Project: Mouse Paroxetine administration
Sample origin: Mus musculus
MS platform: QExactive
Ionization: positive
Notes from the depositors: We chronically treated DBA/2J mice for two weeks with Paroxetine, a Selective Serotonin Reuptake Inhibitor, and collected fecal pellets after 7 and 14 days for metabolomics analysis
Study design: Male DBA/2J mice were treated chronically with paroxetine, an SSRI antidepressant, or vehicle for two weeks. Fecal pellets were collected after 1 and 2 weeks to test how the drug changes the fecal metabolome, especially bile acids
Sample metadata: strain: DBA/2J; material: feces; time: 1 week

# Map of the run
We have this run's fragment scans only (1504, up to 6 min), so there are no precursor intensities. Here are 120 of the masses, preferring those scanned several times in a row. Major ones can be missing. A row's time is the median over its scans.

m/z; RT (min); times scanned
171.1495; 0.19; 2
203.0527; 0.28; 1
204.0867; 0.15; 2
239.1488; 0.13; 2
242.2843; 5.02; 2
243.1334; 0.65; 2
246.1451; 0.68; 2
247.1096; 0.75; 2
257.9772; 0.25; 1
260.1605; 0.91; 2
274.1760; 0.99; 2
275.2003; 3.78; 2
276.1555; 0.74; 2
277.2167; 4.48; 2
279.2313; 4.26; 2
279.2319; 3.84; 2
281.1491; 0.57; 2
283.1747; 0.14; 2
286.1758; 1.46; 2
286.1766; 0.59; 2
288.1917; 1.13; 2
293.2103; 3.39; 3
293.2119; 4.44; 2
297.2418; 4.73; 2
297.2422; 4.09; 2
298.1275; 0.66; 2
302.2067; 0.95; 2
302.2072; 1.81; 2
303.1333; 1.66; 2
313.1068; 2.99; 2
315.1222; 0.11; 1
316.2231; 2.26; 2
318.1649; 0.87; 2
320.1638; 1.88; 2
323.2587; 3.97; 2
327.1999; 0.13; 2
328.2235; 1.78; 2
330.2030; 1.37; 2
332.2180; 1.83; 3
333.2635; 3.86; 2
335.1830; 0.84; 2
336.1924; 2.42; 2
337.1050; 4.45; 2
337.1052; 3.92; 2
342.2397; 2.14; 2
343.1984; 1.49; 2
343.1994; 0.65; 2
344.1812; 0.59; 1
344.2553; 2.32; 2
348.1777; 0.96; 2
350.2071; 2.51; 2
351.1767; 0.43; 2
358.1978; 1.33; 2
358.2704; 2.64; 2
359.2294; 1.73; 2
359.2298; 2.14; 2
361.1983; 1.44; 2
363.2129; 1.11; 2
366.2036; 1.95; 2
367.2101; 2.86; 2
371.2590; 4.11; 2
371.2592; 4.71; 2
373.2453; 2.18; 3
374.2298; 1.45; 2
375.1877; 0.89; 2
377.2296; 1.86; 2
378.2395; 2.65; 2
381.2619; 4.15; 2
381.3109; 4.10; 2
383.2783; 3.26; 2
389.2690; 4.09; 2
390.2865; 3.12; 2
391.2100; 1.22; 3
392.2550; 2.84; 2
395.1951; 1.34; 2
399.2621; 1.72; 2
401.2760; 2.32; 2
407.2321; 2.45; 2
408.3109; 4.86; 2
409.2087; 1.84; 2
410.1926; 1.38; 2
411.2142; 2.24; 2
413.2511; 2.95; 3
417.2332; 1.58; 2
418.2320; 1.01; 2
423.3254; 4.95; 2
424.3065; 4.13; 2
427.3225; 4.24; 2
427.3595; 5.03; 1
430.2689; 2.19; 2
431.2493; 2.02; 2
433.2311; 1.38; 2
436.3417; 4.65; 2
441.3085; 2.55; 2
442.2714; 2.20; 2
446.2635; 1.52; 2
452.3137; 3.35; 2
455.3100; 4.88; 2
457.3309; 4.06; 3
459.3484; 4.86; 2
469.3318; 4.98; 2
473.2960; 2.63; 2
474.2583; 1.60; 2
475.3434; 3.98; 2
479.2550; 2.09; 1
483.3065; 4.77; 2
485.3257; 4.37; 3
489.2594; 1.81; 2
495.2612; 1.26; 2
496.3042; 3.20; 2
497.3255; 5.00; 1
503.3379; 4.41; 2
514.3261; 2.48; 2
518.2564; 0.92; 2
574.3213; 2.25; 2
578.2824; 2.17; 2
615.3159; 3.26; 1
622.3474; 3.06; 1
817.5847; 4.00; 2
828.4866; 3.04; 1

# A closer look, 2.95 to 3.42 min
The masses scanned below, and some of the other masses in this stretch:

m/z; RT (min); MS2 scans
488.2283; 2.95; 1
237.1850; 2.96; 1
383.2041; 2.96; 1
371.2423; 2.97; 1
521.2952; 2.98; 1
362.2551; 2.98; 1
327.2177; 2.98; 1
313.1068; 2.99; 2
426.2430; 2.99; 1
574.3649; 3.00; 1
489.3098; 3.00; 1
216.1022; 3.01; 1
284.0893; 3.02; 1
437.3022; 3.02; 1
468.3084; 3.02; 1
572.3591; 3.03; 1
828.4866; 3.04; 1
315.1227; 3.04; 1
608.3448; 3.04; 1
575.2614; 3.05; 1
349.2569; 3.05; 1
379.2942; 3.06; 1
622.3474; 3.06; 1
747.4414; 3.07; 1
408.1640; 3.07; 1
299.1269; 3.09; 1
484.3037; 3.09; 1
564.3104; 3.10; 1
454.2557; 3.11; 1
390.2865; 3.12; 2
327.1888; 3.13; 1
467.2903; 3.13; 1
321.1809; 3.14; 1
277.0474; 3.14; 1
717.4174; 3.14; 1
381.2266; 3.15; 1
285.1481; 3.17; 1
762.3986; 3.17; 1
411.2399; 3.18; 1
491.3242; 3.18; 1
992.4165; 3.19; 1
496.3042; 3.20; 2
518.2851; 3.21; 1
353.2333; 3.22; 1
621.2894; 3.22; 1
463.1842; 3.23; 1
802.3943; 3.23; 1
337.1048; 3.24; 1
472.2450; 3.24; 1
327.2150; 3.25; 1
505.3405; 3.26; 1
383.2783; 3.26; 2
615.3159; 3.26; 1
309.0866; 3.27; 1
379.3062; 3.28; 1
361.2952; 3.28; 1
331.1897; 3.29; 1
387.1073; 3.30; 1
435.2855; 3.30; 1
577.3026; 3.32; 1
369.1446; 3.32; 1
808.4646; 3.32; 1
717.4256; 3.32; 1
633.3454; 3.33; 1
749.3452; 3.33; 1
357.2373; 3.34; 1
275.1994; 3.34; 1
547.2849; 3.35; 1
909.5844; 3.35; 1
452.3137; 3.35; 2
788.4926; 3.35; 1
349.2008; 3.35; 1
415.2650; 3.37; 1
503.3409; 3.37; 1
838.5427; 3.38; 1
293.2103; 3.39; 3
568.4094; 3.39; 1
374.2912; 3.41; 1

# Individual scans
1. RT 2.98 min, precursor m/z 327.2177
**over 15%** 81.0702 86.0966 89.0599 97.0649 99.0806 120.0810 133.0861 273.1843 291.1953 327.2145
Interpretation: Low-mass fragments fit 89.0599 C4H9O2+, 86.0966 C5H12N+, 81.0702 C6H9+. Possible markers: 89.0599 (polyethylene glycol unit), 86.0966 (leucine or isoleucine immonium). Formula: undetermined. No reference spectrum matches.

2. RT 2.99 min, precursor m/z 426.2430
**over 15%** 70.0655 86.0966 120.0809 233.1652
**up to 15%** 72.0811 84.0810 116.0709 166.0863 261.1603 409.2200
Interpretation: Formula candidates: C21H36N3O4S+, score 0.67. Top candidate: [M+H]+ of C21H35N3O4S. If C21H36N3O4S+: fragment formulas: 261.1603 C15H21N2O2+, 233.1652 C14H21N2O+, 166.0863 C9H12NO2+, 116.0709 C5H10NO2+, 86.0966 C5H12N+, 84.0810 C5H10N+, 72.0811 C4H10N+, 70.0655 C4H8N+. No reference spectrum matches.

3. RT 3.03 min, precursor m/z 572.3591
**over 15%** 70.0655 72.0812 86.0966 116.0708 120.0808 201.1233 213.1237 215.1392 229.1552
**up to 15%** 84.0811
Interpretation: Low-mass fragments fit 116.0708 C5H10NO2+, 86.0966 C5H12N+, 84.0811 C5H10N+, 72.0812 C4H10N+, 70.0655 C4H8N+. Possible markers: 86.0966 (leucine or isoleucine immonium), 70.0655 (proline immonium). Formula: undetermined. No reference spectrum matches.

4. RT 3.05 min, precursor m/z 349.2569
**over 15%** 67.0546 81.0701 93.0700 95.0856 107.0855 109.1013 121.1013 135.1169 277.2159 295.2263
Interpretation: Neutral losses: 3 H2O to 295.2263. Low-mass fragments fit 135.1169 C10H15+, 121.1013 C9H13+, 109.1013 C8H13+, 107.0855 C8H11+, 95.0856 C7H11+, 93.0700 C7H9+, 81.0701 C6H9+, 67.0546 C5H7+. Formula: undetermined. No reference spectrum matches.

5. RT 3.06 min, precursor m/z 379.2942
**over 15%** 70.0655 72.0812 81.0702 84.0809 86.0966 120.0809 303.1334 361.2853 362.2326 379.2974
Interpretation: Neutral losses: H2O to 361.2853. Formula candidates: C22H39N2O3+, score 0.85. Top candidate: [M+H]+ of C22H38N2O3. If C22H39N2O3+: peaks explained: 361.2853 C22H37N2O2+, 86.0966 C5H12N+, 84.0809 C5H10N+, 81.0702 C6H9+, 72.0812 C4H10N+, 70.0655 C4H8N+. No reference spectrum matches.

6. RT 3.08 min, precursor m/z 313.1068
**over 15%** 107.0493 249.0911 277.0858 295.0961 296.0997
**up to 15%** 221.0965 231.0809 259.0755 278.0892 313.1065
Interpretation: Ion C18H17O5+, likely [M+H]+ of C18H16O5; structure open. Estimated probability 0.83.
Peak assignments:
- 313.1065 = precursor
- 295.0961 = C18H15O4+ (H2O lost)
- 277.0858 = C18H13O3+ (2 H2O lost)
- 259.0755 = C18H11O2+ (3 H2O lost)
- 249.0911 = C17H13O2+ (CH2O2 + H2O lost)
- 231.0809 = C17H11O+
- 221.0965 = C16H13O+ (C2H4O4 lost)
- 107.0493 = C7H7O+

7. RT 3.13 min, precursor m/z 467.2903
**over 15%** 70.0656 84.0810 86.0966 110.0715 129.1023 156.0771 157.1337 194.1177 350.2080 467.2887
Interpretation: Low-mass fragments fit 86.0966 C5H12N+, 84.0810 C5H10N+, 70.0656 C4H8N+. Possible markers: 86.0966 (leucine or isoleucine immonium), 84.0810 (lysine or pipecolate immonium), 70.0656 (proline immonium). Formula: undetermined. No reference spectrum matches.

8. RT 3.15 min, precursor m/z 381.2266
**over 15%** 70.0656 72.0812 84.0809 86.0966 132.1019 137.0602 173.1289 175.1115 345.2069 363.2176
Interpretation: Neutral losses: H2O to 363.2176, 2 H2O to 345.2069. Low-mass fragments fit 86.0966 C5H12N+, 84.0809 C5H10N+, 72.0812 C4H10N+, 70.0656 C4H8N+. Possible markers: 86.0966 (leucine or isoleucine immonium), 84.0809 (lysine or pipecolate immonium), 70.0656 (proline immonium). Formula candidates: C22H29N4O2+, score 0.23. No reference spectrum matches.

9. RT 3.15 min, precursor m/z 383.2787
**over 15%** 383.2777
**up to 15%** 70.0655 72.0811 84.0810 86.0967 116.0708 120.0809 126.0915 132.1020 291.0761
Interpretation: Low-mass fragments fit 116.0708 C5H10NO2+, 86.0967 C5H12N+, 84.0810 C5H10N+, 72.0811 C4H10N+, 70.0655 C4H8N+. Possible markers: 84.0810 (lysine or pipecolate immonium), 70.0655 (proline immonium). Formula: undetermined. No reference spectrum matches.

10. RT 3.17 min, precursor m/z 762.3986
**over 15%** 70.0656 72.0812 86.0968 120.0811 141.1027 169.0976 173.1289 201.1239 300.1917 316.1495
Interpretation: Ion C43H52N7O6+, likely [M+H]+ of C43H51N7O6; structure open. Estimated probability 0.80.
Peak assignments:
- 201.1239 = C9H17N2O3+
- 173.1289 = C8H17N2O2+
- 169.0976 = C8H13N2O2+
- 141.1027 = C7H13N2O+
- 86.0968 = C5H12N+
- 72.0812 = C4H10N+
- 70.0656 = C4H8N+

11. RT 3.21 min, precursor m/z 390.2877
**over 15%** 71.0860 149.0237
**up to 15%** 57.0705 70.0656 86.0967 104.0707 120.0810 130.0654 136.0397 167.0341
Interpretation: Low-mass fragments fit 130.0654 C9H8N+, 104.0707 C4H10NO2+, 86.0967 C5H12N+, 71.0860 C5H11+, 70.0656 C4H8N+, 57.0705 C4H9+. Formula: undetermined. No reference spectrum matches.

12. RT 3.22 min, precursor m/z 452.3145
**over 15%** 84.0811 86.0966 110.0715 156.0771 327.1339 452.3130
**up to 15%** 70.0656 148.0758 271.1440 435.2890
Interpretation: Ion C24H42N3O5+, likely [M+H]+ of C24H41N3O5; structure open. Estimated probability 0.78.
Peak assignments:
- 452.3130 = precursor
- 156.0771 = C6H10N3O2+
- 148.0758 = C9H10NO+
- 110.0715 = C5H8N3+
- 86.0966 = C5H12N+
- 84.0811 = C5H10N+
- 70.0656 = C4H8N+
Candidates for C24H41N3O5 [M+H]+, with the chance of each:
- 0.07 O=C(O)CCCCCCCCCCCCCCCCC(=O)NC(Cc1cnc[nH]1)C(=O)O (in silico)
- 0.05 O=C(CCCCCCCC1OC1CCCCCCCCO)NC(Cc1cnc[nH]1)C(=O)O (in silico)
- 0.88 other

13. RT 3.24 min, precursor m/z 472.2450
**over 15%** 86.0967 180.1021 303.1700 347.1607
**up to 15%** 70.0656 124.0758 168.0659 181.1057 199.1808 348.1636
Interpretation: Tentative composition C25H34N3O6+. This spectrum alone may not be enough to confirm it. Estimated probability 0.66.
Peak assignments:
- 347.1607 = C18H23N2O5+
- 303.1700 = C17H23N2O3+
- 199.1808 = C11H23N2O+
- 180.1021 = C10H14NO2+
- 168.0659 = C8H10NO3+
- 124.0758 = C7H10NO+
- 86.0967 = C5H12N+
- 70.0656 = C4H8N+
Candidates for C25H33N3O6 [M+H]+, with the chance of each:
- 0.12 O=C(C=Cc1ccc(O)c(O)c1)NCCCCNCCCNC(=O)CCc1ccc(O)c(O)c1
- 0.03 NCCCCN(CCCNC(=O)CCc1ccc(O)c(O)c1)C(=O)C=Cc1ccc(O)c(O)c1 (in silico)
- 0.85 other

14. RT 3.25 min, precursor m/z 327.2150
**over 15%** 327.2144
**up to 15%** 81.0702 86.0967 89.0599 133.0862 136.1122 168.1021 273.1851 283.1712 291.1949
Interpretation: Neutral losses: 2 H2O to 291.1949. Low-mass fragments fit 136.1122 C9H14N+, 133.0862 C6H13O3+, 89.0599 C4H9O2+, 86.0967 C5H12N+, 81.0702 C6H9+. Possible markers: 133.0862 (polyethylene glycol unit), 89.0599 (polyethylene glycol unit), 86.0967 (leucine or isoleucine immonium). Formula: undetermined. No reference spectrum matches.

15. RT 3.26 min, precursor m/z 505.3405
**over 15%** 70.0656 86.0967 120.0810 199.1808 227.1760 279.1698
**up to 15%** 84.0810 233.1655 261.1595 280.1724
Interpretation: Tentatively CC(C)CC(N)C(=O)NC(CC(C)C)C(=O)NC(CC(C)C)C(=O)NC(Cc1ccccc1)C(=O)O or a related isomer (C27H44N4O5, [M+H]+). Estimated probability 0.52. Class: Polypeptides.
Peak assignments:
- 279.1698 = C15H23N2O3+
- 261.1595 = C15H21N2O2+
- 233.1655 = C14H21N2O+
- 227.1760 = C12H23N2O2+
- 199.1808 = C11H23N2O+
- 86.0967 = C5H12N+
- 84.0810 = C5H10N+
- 70.0656 = C4H8N+
Candidates for C27H44N4O5 [M+H]+, with the chance of each:
- 0.15 CC(C)CC(N)C(=O)NC(CC(C)C)C(=O)NC(CC(C)C)C(=O)NC(Cc1ccccc1)C(=O)O
- 0.06 CCC(C)C(N)C(=O)NC(C(=O)NC(C(=O)NC(Cc1ccccc1)C(=O)O)C(C)CC)C(C)CC
- 0.79 other

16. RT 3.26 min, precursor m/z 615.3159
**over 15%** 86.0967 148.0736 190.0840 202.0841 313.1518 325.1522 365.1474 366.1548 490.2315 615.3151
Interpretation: [M+Na]+ of C33H44N4O6; best candidate, uncertain: Urobilinogen, CCC1=C(C)C(Cc2[nH]c(Cc3[nH]c(CC4NC(=O)C(C)=C4CC)c(C)c3CCC(=O)O)c(CCC(=O)O)c2C)NC1=O. Estimated probability 0.63. Class: Tetrapyrroles and derivatives.
Peak assignments:
- 615.3151 = precursor
- 202.0841 = C10H13NNaO2+
- 190.0840 = C9H13NNaO2+
- 148.0736 = C7H11NNaO+
- 86.0967 = C5H12N+
Candidates for C33H44N4O6 [M+Na]+, with the chance of each:
- 0.63 Urobilinogen, CCC1=C(C)C(Cc2[nH]c(Cc3[nH]c(CC4NC(=O)C(C)=C4CC)c(C)c3CCC(=O)O)c(CCC(=O)O)c2C)NC1=O
- 0.04 CCC1=C(C)C(Cc2[nH]c(Cc3[nH]c(CC4NC(=O)C(CC)=C4C)c(C)c3CCC(=O)O)c(CCC(=O)O)c2C)NC1=O
- 0.33 other

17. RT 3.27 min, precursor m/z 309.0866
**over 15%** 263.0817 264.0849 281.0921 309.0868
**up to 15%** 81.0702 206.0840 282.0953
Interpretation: Likely Flazin, O=C(O)c1cc2c([nH]c3ccccc32)c(-c2ccc(CO)o2)n1 (C17H12N2O4, [M+H]+). Estimated probability 0.80. Class: Harmala alkaloids.
Peak assignments:
- 309.0868 = precursor
- 281.0921 = C16H13N2O3+ (CO lost)
- 263.0817 = C16H11N2O2+ (CH2O2 lost)
Candidates for C17H12N2O4 [M+H]+, with the chance of each:
- 0.80 Flazin, O=C(O)c1cc2c([nH]c3ccccc32)c(-c2ccc(CO)o2)n1
- 0.20 other

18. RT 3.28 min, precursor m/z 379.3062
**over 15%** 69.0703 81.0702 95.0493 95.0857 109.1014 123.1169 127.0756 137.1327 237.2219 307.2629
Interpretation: Low-mass fragments fit 137.1327 C10H17+, 123.1169 C9H15+, 109.1014 C8H13+, 95.0857 C7H11+, 81.0702 C6H9+, 69.0703 C5H9+. Formula: undetermined. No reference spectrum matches.

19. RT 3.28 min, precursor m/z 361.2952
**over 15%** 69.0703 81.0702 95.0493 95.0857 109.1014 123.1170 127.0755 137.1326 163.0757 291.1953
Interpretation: Low-mass fragments fit 137.1326 C10H17+, 123.1170 C9H15+, 109.1014 C8H13+, 95.0857 C7H11+, 81.0702 C6H9+, 69.0703 C5H9+. Formula: undetermined. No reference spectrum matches.

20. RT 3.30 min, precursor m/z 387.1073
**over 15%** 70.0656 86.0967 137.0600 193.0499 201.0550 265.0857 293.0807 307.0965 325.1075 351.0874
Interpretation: Neutral losses: 2 H2O to 351.0874. Low-mass fragments fit 86.0967 C5H12N+, 70.0656 C4H8N+. Possible markers: 70.0656 (proline immonium). Formula: undetermined. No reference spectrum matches.

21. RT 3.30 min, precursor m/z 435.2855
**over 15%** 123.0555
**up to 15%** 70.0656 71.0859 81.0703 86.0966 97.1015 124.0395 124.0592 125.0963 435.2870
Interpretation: Comes out with scan 12, and the two masses fit one molecule, C24H41N3O5, as [M+H]+ there and [M+H-NH3]+ here. The ion is then C24H39N2O5+.
Peak assignments:
- 435.2870 = precursor
- 125.0963 = C8H13O+
- 124.0395 = C6H6NO2+
- 123.0555 = C6H7N2O+
- 97.1015 = C7H13+
- 86.0966 = C5H12N+
- 81.0703 = C6H9+
- 71.0859 = C5H11+
- 70.0656 = C4H8N+

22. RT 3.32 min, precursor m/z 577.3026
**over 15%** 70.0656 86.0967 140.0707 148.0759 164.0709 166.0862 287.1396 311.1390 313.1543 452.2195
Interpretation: Tentative composition C32H41N4O6+. Estimated probability 0.56.
Peak assignments:
- 452.2195 = C25H30N3O5+
- 313.1543 = C18H21N2O3+
- 311.1390 = C18H19N2O3+
- 287.1396 = C16H19N2O3+
- 166.0862 = C9H12NO2+
- 164.0709 = C9H10NO2+
- 148.0759 = C9H10NO+
- 140.0707 = C7H10NO2+
- 86.0967 = C5H12N+
- 70.0656 = C4H8N+

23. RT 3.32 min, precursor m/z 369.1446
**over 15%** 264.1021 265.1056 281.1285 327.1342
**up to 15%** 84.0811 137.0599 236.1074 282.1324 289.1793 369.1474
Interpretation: Ion C20H21N2O5+, likely [M+H]+ of C20H20N2O5; structure open. Estimated probability 0.74.
Peak assignments:
- 369.1474 = precursor
- 327.1342 = C18H19N2O4+ (C2H2O lost)
- 281.1285 = C17H17N2O2+ (C3H4O3 lost)
- 264.1021 = C17H14NO2+
- 236.1074 = C16H14NO+
- 137.0599 = C8H9O2+
- 84.0811 = C5H10N+
Candidates for C20H20N2O5 [M+H]+, with the chance of each:
- 0.15 CC(=O)NC(CCCCN1C(=O)c2cccc3cccc(c23)C1=O)C(=O)O (in silico)
- 0.85 other

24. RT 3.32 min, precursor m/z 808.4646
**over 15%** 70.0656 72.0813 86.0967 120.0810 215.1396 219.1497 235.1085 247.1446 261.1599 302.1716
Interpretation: Tentative composition C42H62N7O9+. Estimated probability 0.59.
Peak assignments:
- 261.1599 = C15H21N2O2+
- 247.1446 = C14H19N2O2+
- 235.1085 = C12H15N2O3+
- 219.1497 = C13H19N2O+
- 215.1396 = C10H19N2O3+
- 86.0967 = C5H12N+
- 72.0813 = C4H10N+
- 70.0656 = C4H8N+

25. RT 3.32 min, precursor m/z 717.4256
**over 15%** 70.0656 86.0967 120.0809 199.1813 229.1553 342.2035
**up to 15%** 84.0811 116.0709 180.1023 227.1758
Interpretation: Low-mass fragments fit 116.0709 C5H10NO2+, 86.0967 C5H12N+, 84.0811 C5H10N+, 70.0656 C4H8N+. Possible markers: 86.0967 (leucine or isoleucine immonium), 70.0656 (proline immonium). Formula: undetermined. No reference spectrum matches.

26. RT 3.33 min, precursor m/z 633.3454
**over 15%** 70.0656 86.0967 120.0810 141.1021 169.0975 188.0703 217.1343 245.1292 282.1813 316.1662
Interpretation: Low-mass fragments fit 86.0967 C5H12N+, 70.0656 C4H8N+. Possible markers: 86.0967 (leucine or isoleucine immonium), 70.0656 (proline immonium). Formula: undetermined. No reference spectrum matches.

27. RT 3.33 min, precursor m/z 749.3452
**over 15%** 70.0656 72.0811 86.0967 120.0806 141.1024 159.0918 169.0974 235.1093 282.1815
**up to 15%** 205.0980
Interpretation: Tentatively CSCCC(NC(=O)C(Cc1c[nH]c2ccccc12)NC(=O)C(Cc1c[nH]c2ccccc12)NC(=O)C(C)NC(=O)C(NC(=O)CN)C(C)C)C(=O)O or a related isomer (C37H48N8O7S, [M+H]+). Estimated probability 0.51. Class: Polypeptides. A better scan would help confirm this.
Peak assignments:
- 282.1815 = C14H24N3O3+
- 159.0918 = C10H11N2+
- 141.1024 = C7H13N2O+
- 86.0967 = C5H12N+
- 72.0811 = C4H10N+
- 70.0656 = C4H8N+
Candidates for C37H48N8O7S [M+H]+, with the chance of each:
- 0.20 CSCCC(NC(=O)C(Cc1c[nH]c2ccccc12)NC(=O)C(Cc1c[nH]c2ccccc12)NC(=O)C(C)NC(=O)C(NC(=O)CN)C(C)C)C(=O)O
- 0.80 other

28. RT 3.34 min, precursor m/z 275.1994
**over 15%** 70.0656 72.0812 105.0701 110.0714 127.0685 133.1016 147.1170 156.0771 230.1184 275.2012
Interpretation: Low-mass fragments fit 147.1170 C11H15+, 133.1016 C10H13+, 105.0701 C8H9+, 72.0812 C4H10N+, 70.0656 C4H8N+. Possible markers: 70.0656 (proline immonium). Formula: undetermined. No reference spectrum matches.

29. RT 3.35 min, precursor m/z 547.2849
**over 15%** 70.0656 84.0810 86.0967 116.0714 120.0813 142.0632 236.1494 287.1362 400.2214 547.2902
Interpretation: Low-mass fragments fit 116.0714 C5H10NO2+, 86.0967 C5H12N+, 84.0810 C5H10N+, 70.0656 C4H8N+. Possible markers: 86.0967 (leucine or isoleucine immonium), 84.0810 (lysine or pipecolate immonium), 70.0656 (proline immonium). Formula: undetermined. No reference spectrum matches.

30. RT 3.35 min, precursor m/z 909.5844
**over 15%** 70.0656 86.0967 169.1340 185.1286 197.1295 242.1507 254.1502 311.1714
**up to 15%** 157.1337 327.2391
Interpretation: Low-mass fragments fit 86.0967 C5H12N+, 70.0656 C4H8N+. Possible markers: 86.0967 (leucine or isoleucine immonium), 70.0656 (proline immonium). Formula: undetermined. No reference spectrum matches.

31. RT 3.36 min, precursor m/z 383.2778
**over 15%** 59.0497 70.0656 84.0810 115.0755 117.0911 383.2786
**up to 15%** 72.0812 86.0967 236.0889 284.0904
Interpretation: Low-mass fragments fit 86.0967 C5H12N+, 84.0810 C5H10N+, 72.0812 C4H10N+, 70.0656 C4H8N+, 59.0497 C3H7O+. Possible markers: 86.0967 (leucine or isoleucine immonium), 84.0810 (lysine or pipecolate immonium), 70.0656 (proline immonium). Formula: undetermined. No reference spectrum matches.

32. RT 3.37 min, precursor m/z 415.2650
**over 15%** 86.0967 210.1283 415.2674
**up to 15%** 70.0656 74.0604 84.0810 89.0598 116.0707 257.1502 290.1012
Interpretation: Low-mass fragments fit 116.0707 C5H10NO2+, 89.0598 C4H9O2+, 86.0967 C5H12N+, 84.0810 C5H10N+, 74.0604 C3H8NO+, 70.0656 C4H8N+. Possible markers: 89.0598 (polyethylene glycol unit), 86.0967 (leucine or isoleucine immonium), 84.0810 (lysine or pipecolate immonium). Formula: undetermined. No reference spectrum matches.

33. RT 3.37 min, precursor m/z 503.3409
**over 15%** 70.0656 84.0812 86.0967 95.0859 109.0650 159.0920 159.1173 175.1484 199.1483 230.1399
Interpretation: Low-mass fragments fit 159.1173 C12H15+, 159.0920 C10H11N2+, 95.0859 C7H11+, 86.0967 C5H12N+, 84.0812 C5H10N+, 70.0656 C4H8N+. Possible markers: 159.0920 (tryptophan immonium), 86.0967 (leucine or isoleucine immonium), 84.0812 (lysine or pipecolate immonium). Formula: undetermined. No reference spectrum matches.

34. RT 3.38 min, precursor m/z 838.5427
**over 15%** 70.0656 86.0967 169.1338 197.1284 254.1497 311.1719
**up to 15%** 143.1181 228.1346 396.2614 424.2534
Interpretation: Low-mass fragments fit 86.0967 C5H12N+, 70.0656 C4H8N+. Possible markers: 86.0967 (leucine or isoleucine immonium), 70.0656 (proline immonium). Formula: undetermined. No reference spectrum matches.

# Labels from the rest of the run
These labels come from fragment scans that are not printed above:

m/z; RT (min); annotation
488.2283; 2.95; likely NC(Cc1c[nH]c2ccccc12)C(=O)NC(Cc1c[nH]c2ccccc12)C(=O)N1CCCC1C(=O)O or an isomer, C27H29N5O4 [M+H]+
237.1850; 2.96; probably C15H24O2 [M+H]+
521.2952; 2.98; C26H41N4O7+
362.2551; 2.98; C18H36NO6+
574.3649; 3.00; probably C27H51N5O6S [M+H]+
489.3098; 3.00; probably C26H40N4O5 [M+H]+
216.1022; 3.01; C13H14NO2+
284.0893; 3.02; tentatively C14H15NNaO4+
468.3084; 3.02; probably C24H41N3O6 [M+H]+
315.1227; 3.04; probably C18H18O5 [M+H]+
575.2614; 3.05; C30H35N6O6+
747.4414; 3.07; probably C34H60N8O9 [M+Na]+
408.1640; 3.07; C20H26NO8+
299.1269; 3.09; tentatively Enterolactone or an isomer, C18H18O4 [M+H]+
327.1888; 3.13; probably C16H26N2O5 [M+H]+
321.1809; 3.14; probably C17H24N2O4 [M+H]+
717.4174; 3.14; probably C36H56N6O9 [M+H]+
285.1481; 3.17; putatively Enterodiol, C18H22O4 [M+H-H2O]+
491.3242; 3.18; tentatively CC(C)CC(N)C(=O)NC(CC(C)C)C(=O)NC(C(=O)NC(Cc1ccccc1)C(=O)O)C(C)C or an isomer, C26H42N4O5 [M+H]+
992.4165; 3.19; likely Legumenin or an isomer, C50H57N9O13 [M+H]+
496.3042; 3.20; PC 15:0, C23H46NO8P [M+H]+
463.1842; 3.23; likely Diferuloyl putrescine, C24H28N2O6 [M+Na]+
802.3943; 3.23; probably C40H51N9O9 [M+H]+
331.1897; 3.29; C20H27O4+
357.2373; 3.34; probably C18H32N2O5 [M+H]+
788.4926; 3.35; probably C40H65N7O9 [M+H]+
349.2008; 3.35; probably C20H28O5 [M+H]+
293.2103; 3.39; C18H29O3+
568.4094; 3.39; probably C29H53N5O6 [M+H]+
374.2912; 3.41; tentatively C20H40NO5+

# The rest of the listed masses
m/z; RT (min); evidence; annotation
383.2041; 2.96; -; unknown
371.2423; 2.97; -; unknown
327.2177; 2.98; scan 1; unknown
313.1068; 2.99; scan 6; probably C18H16O5 [M+H]+
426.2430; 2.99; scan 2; unknown
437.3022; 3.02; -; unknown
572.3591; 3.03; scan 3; unknown
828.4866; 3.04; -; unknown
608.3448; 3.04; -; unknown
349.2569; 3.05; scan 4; unknown
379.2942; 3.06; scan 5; unknown
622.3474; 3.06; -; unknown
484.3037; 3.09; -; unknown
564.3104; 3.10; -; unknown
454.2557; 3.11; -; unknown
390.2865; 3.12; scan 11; unknown
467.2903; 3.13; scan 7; unknown
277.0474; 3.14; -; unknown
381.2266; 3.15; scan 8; unknown
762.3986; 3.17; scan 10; probably C43H51N7O6 [M+H]+
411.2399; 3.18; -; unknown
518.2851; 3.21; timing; probably [M+Na]+ of the molecule that gives 496.3042 (PC 15:0)
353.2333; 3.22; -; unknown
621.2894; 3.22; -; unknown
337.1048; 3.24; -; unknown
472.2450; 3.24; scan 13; tentatively C25H34N3O6+
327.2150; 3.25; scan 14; unknown
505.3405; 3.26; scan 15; tentatively CC(C)CC(N)C(=O)NC(CC(C)C)C(=O)NC(CC(C)C)C(=O)NC(Cc1ccccc1)C(=O)O or an isomer, C27H44N4O5 [M+H]+
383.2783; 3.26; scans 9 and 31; unknown
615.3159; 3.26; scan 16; tentatively Urobilinogen, C33H44N4O6 [M+Na]+
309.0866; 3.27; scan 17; likely Flazin, C17H12N2O4 [M+H]+
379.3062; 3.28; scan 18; unknown
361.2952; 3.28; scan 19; unknown
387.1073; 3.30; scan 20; unknown
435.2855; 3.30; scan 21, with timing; probably [M+H-NH3]+ of the molecule that gives 452.3137 (C24H41N3O5)
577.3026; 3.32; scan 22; tentatively C32H41N4O6+
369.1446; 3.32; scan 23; probably C20H20N2O5 [M+H]+
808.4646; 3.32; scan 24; tentatively C42H62N7O9+
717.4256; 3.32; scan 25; unknown
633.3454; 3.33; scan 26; unknown
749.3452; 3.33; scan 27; tentatively CSCCC(NC(=O)C(Cc1c[nH]c2ccccc12)NC(=O)C(Cc1c[nH]c2ccccc12)NC(=O)C(C)NC(=O)C(NC(=O)CN)C(C)C)C(=O)O or an isomer, C37H48N8O7S [M+H]+
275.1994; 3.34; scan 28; unknown
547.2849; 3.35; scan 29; unknown
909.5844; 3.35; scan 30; unknown
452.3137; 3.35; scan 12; probably C24H41N3O5 [M+H]+
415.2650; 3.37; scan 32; unknown
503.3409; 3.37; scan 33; unknown
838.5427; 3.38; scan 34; unknown

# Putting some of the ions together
- At 3.20 min, 2 masses probably come from one molecule, PC 15:0 (C23H46NO8P): 496.3042 [M+H]+ and 518.2851 [M+Na]+.
- At 3.35 min, 2 masses probably come from one molecule, C24H41N3O5: 452.3137 [M+H]+ and 435.2855 [M+H-NH3]+.